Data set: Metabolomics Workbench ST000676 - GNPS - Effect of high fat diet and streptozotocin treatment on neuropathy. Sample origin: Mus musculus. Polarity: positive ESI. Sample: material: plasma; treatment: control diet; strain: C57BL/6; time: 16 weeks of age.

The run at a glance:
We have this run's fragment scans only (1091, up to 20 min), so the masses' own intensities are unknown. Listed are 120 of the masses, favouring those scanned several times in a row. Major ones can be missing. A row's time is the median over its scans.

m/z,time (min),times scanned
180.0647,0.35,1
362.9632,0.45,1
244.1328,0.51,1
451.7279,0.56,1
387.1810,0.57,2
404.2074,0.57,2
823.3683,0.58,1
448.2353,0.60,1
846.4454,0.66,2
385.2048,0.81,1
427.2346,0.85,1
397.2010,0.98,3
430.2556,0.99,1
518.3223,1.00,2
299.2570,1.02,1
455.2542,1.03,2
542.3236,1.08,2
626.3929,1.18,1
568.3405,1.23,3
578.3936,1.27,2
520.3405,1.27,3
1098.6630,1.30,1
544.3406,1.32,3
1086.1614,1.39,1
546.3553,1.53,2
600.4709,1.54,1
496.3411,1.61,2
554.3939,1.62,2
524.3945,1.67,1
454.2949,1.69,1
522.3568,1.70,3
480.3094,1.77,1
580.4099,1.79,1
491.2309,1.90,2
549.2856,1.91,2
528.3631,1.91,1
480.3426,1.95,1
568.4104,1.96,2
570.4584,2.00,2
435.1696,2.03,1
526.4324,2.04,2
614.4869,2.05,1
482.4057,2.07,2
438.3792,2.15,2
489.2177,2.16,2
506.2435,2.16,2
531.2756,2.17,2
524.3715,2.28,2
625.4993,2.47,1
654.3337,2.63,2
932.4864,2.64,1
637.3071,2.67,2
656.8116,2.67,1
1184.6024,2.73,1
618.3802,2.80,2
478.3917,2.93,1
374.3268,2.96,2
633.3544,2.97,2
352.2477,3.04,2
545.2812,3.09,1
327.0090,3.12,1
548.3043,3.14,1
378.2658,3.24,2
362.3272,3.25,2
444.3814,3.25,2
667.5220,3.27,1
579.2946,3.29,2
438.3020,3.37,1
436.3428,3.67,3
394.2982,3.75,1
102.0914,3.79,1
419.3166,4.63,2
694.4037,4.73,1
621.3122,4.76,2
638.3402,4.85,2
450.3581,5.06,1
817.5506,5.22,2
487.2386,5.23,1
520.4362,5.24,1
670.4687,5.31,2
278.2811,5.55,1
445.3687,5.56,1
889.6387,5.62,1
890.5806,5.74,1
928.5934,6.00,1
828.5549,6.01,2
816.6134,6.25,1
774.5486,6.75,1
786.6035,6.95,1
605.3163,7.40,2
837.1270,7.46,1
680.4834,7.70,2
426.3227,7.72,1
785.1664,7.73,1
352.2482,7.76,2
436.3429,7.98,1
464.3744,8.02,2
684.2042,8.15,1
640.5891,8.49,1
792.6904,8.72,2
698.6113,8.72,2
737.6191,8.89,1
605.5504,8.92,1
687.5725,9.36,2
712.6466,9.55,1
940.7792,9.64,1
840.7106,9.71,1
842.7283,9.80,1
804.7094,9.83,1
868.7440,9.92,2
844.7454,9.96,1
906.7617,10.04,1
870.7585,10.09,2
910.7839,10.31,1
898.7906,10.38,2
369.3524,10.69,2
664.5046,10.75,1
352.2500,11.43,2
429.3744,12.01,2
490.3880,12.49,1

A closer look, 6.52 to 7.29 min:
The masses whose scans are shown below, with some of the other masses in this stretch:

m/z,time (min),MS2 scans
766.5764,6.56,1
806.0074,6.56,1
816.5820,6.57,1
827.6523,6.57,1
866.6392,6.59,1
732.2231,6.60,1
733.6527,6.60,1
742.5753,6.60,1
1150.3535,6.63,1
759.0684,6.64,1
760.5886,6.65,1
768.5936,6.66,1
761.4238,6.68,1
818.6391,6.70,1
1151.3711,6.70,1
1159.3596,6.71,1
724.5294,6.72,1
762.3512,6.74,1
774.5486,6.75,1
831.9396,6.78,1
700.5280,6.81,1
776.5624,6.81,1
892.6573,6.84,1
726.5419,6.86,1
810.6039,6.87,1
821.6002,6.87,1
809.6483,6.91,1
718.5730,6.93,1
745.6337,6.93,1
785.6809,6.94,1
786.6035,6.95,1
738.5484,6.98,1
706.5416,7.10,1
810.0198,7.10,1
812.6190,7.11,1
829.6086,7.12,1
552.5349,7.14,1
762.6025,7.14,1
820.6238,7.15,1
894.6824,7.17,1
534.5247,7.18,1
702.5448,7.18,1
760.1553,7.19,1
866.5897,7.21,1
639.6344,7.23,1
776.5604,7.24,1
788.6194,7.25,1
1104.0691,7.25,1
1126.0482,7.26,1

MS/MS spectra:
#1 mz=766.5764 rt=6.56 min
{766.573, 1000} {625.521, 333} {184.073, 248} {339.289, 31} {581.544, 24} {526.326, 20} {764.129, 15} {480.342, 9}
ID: [M+H]+ of PC O-36:5, C44H80NO7P (rule-based lipid annotation).
Peak formulas, by exact mass: 766.573 = precursor; 625.521 = C41H69O4+; 526.326 = C28H49NO6P+; 339.289 = C21H39O3+; 184.073 = C5H15NO4P+

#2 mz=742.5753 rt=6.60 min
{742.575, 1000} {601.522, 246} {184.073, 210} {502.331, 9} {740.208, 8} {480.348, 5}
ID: Lipid: PC O-34:3 (C42H80NO7P, [M+H]+).
Peak formulas, by exact mass: 742.575 = precursor; 184.073 = C5H15NO4P+

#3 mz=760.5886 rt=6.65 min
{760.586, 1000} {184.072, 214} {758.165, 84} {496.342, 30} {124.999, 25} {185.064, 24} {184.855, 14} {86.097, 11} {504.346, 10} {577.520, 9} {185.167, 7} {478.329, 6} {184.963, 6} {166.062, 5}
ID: Level 3: PC 34:1 | C42H82NO8P | [M+H]+.
Peak formulas, by exact mass: 760.586 = precursor; 504.346 = C26H51NO6P+; 496.342 = C24H51NO7P+; 184.072 = C5H15NO4P+; 124.999 = C2H6O4P+; 86.097 = C5H12N+

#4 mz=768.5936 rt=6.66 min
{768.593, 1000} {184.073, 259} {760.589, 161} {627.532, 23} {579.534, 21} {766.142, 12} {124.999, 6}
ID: Lipid: PC O-36:4 (C44H82NO7P, [M+H]+).
Peak formulas, by exact mass: 768.593 = precursor; 627.532 = C41H71O4+; 579.534 = C37H71O4+; 184.073 = C5H15NO4P+

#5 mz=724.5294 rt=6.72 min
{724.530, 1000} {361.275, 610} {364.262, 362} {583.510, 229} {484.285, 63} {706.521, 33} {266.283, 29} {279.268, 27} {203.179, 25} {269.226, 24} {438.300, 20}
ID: A weak lead: PE O-36:5, C41H74NO7P, [M+H]+. Estimated probability 0.59.
Peak formulas, by exact mass: 724.530 = precursor; 583.510 = C39H67O3+; 279.268 = C19H35O+; 266.283 = C18H36N+; 203.179 = C15H23+

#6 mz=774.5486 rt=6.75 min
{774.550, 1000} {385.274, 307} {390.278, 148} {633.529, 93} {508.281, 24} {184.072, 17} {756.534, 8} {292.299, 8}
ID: Level 4: C45H77NO7P+.
Peak formulas, by exact mass: 508.281 = C27H43NO6P+; 385.274 = C25H37O3+; 184.072 = C5H15NO4P+

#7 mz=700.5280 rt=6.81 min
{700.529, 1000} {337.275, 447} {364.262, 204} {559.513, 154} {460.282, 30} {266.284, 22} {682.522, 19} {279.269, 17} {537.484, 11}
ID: A weak lead: PE O-34:3, C39H74NO7P, [M+H]+. Estimated probability 0.58.
Peak formulas, by exact mass: 700.529 = precursor; 460.282 = C23H43NO6P+; 266.284 = C18H36N+

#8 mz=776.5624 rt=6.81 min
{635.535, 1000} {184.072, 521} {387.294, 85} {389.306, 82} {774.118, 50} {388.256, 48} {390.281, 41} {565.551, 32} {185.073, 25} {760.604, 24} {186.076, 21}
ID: Ion formula C45H79NO7P+; adduct and structure open.

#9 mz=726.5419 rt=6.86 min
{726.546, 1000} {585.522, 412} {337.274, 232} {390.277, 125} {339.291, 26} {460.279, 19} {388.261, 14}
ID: Lipid PE O-36:4 (C41H76NO7P, [M+H]+); chains and positions are not fixed. Estimated probability 0.99.
Peak formulas, by exact mass: 726.546 = precursor; 585.522 = C39H69O3+; 460.279 = C23H43NO6P+; 337.274 = C21H37O3+

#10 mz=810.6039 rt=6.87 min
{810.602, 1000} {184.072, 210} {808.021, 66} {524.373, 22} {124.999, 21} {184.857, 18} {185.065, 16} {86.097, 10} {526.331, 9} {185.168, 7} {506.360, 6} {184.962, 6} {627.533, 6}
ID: Lipid: PC 38:4 (C46H84NO8P, [M+H]+). Only the total of carbons and double bonds is known.
Peak formulas, by exact mass: 810.602 = precursor; 526.331 = C28H49NO6P+; 524.373 = C26H55NO7P+; 184.072 = C5H15NO4P+; 124.999 = C2H6O4P+; 86.097 = C5H12N+

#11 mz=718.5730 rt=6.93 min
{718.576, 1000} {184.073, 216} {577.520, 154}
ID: C40H81NO7P+; most likely C40H80NO7P as [M+H]+. No structure assigned. Estimated probability 0.99. Class: Glycerophospholipids.
Peak formulas, by exact mass: 718.576 = precursor; 577.520 = C37H69O4+; 184.073 = C5H15NO4P+

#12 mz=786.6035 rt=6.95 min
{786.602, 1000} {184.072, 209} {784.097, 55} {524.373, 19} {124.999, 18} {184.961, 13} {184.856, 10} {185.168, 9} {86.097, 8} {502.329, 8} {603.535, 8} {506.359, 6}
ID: [M+H]+ of PC 36:2, C44H84NO8P (rule-based lipid annotation).
Peak formulas, by exact mass: 786.602 = precursor; 524.373 = C26H55NO7P+; 184.072 = C5H15NO4P+; 124.999 = C2H6O4P+

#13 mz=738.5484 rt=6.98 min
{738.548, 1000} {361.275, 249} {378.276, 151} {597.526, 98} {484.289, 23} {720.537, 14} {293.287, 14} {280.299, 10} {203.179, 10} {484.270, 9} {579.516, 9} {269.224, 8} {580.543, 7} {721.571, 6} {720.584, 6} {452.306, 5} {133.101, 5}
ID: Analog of PE O-36:5; mass difference +14.0157, +CH2. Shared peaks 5, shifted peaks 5. So [M+H]+ of C42H76NO7P. The link is tentative.
Peak formulas, by exact mass: 738.548 = precursor; 597.526 = C40H69O3+; 280.299 = C19H38N+; 269.224 = C20H29+; 203.179 = C15H23+; 133.101 = C10H13+

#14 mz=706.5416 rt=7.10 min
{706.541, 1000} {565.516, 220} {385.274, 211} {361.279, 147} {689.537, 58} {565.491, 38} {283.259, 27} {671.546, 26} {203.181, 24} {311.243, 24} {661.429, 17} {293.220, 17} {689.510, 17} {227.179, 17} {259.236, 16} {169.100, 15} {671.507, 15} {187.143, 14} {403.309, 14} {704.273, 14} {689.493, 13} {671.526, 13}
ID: Ion formula probably C45H72NO5+. Estimated probability 0.76.
Peak formulas, by exact mass: 706.541 = precursor; 689.537 = C45H71NO4+•; 689.510 = C45H69O5+; 385.274 = C25H37O3+; 227.179 = C17H23+; 169.100 = C13H13+

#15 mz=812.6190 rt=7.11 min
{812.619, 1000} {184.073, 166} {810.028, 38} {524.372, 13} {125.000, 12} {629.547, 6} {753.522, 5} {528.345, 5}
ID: Level 3: PC 38:3 | C46H86NO8P | [M+H]+.
Peak formulas, by exact mass: 812.619 = precursor; 524.372 = C26H55NO7P+; 184.073 = C5H15NO4P+; 125.000 = C2H6O4P+

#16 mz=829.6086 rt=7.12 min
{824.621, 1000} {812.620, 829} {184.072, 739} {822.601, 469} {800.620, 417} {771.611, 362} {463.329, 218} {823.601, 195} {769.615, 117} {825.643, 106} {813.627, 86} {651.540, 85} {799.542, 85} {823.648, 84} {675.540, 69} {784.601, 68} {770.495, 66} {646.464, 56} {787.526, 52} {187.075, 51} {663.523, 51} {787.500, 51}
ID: Ion formula probably C45H86N2O9P+.

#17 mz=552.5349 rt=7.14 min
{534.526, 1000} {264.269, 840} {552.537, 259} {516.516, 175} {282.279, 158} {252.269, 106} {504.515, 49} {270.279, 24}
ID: Fragments are those of a ceramide. Mass fits Cer 18:1;O2/17:0, C35H69NO3, as [M+H]+. Double-bond positions are not determined.
Peak formulas, by exact mass: 552.537 = precursor; 534.526 = C35H68NO2+; 516.516 = C35H66NO+; 504.515 = C34H66NO+; 282.279 = C18H36NO+; 264.269 = C18H34N+; 252.269 = C17H34N+

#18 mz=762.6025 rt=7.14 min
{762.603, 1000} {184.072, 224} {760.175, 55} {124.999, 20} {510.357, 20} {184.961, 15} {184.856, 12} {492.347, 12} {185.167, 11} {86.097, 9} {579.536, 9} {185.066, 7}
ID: Fragments are those of a phosphatidylcholine. Mass fits PC 34:0, C42H84NO8P, as [M+H]+.
Peak formulas, by exact mass: 762.603 = precursor; 510.357 = C25H53NO7P+; 492.347 = C25H51NO6P+; 184.072 = C5H15NO4P+; 124.999 = C2H6O4P+; 86.097 = C5H12N+

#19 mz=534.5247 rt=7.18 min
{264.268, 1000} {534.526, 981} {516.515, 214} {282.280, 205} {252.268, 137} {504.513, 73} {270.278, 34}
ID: Elutes with scan 17, and together they fit one molecule, C35H69NO3, as [M+H]+ there and [M+H-H2O]+ here. The ion is then C35H68NO2+.
Peak formulas, by exact mass: 534.526 = precursor; 516.515 = C35H66NO+; 504.513 = C34H66NO+; 282.280 = C18H36NO+; 264.268 = C18H34N+; 252.268 = C17H34N+

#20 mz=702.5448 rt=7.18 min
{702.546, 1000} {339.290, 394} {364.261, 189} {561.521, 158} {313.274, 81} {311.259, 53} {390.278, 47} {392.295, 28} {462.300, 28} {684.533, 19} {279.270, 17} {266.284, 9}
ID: C39H77NO7P+; most likely C39H76NO7P as [M+H]+. No structure assigned. Estimated probability 1.00. Class: Glycerophospholipids.
Peak formulas, by exact mass: 702.546 = precursor; 684.533 = C39H75NO6P+; 561.521 = C37H69O3+; 390.278 = C20H41NO4P+; 313.274 = C19H37O3+; 311.259 = C19H35O3+

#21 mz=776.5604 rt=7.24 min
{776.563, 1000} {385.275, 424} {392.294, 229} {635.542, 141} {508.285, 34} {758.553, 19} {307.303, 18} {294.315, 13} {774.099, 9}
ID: PE O-40:7, C45H78NO7P, [M+H]+ (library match). Belongs to ether phosphatidylethanolamine.
Peak formulas, by exact mass: 776.563 = precursor; 635.542 = C43H71O3+; 392.294 = C27H38NO+; 294.315 = C20H40N+

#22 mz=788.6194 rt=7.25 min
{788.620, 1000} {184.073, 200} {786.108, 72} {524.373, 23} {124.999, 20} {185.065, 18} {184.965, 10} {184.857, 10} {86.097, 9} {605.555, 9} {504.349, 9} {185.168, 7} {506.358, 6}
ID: PC 36:1, C44H86NO8P, [M+H]+; phosphatidylcholine by its class-specific fragments. Only the total of carbons and double bonds is known.
Peak formulas, by exact mass: 788.620 = precursor; 184.073 = C5H15NO4P+; 124.999 = C2H6O4P+; 86.097 = C5H12N+

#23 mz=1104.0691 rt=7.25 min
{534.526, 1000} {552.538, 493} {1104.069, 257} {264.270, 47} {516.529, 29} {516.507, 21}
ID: Ion formula probably C70H139N2O6+. Some main peaks are unassigned, so the spectrum may be mixed.

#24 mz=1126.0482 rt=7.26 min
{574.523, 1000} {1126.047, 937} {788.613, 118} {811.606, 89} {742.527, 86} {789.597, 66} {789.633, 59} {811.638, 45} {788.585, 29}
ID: Ion formula probably C70H138N2NaO6+. This ion alone may not settle the call.

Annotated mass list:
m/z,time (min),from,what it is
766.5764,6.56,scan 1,"PC O-36:5, C44H80NO7P [M+H]+"
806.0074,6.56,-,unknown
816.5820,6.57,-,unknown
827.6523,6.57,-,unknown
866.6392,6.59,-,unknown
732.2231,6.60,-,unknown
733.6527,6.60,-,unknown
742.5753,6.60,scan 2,"PC O-34:3, C42H80NO7P [M+H]+"
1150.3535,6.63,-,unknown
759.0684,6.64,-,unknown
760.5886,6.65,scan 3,"PC 34:1, C42H82NO8P [M+H]+"
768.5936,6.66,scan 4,"PC O-36:4, C44H82NO7P [M+H]+"
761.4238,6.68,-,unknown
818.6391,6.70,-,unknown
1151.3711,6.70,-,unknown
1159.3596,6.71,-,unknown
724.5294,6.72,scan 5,"tentatively PE O-36:5, C41H74NO7P [M+H]+"
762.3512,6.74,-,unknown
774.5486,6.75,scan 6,C45H77NO7P+
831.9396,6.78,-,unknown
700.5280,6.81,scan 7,"tentatively PE O-34:3, C39H74NO7P [M+H]+"
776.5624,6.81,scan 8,probably C45H79NO7P+
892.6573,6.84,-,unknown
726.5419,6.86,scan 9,"PE O-36:4, C41H76NO7P [M+H]+"
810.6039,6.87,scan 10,"PC 38:4, C46H84NO8P [M+H]+"
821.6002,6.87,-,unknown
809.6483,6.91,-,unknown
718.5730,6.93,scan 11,probably C40H80NO7P [M+H]+
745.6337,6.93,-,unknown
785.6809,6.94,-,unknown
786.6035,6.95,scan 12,"PC 36:2, C44H84NO8P [M+H]+"
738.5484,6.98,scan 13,probably C42H76NO7P [M+H]+
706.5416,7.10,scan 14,tentatively C45H72NO5+
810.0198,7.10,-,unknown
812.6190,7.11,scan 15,"PC 38:3, C46H86NO8P [M+H]+"
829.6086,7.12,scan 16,tentatively C45H86N2O9P+
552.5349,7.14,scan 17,"Cer 18:1;O2/17:0, C35H69NO3 [M+H]+"
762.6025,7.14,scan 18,"PC 34:0, C42H84NO8P [M+H]+"
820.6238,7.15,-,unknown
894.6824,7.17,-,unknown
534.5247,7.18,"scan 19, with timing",probably [M+H-H2O]+ of the molecule that gives 552.5349 (Cer 18:1;O2/17:0)
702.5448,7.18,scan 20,probably C39H76NO7P [M+H]+
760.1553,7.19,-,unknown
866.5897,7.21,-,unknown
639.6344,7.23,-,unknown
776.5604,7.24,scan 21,"putatively PE O-40:7, C45H78NO7P [M+H]+"
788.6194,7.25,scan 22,"PC 36:1, C44H86NO8P [M+H]+"
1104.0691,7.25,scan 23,tentatively C70H139N2O6+ (the spectrum may be mixed)
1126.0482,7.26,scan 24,tentatively C70H138N2NaO6+

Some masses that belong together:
- At 7.14 min, 2 masses probably come from one molecule, Cer 18:1;O2/17:0 (C35H69NO3): 552.5349 [M+H]+ and 534.5247 [M+H-H2O]+.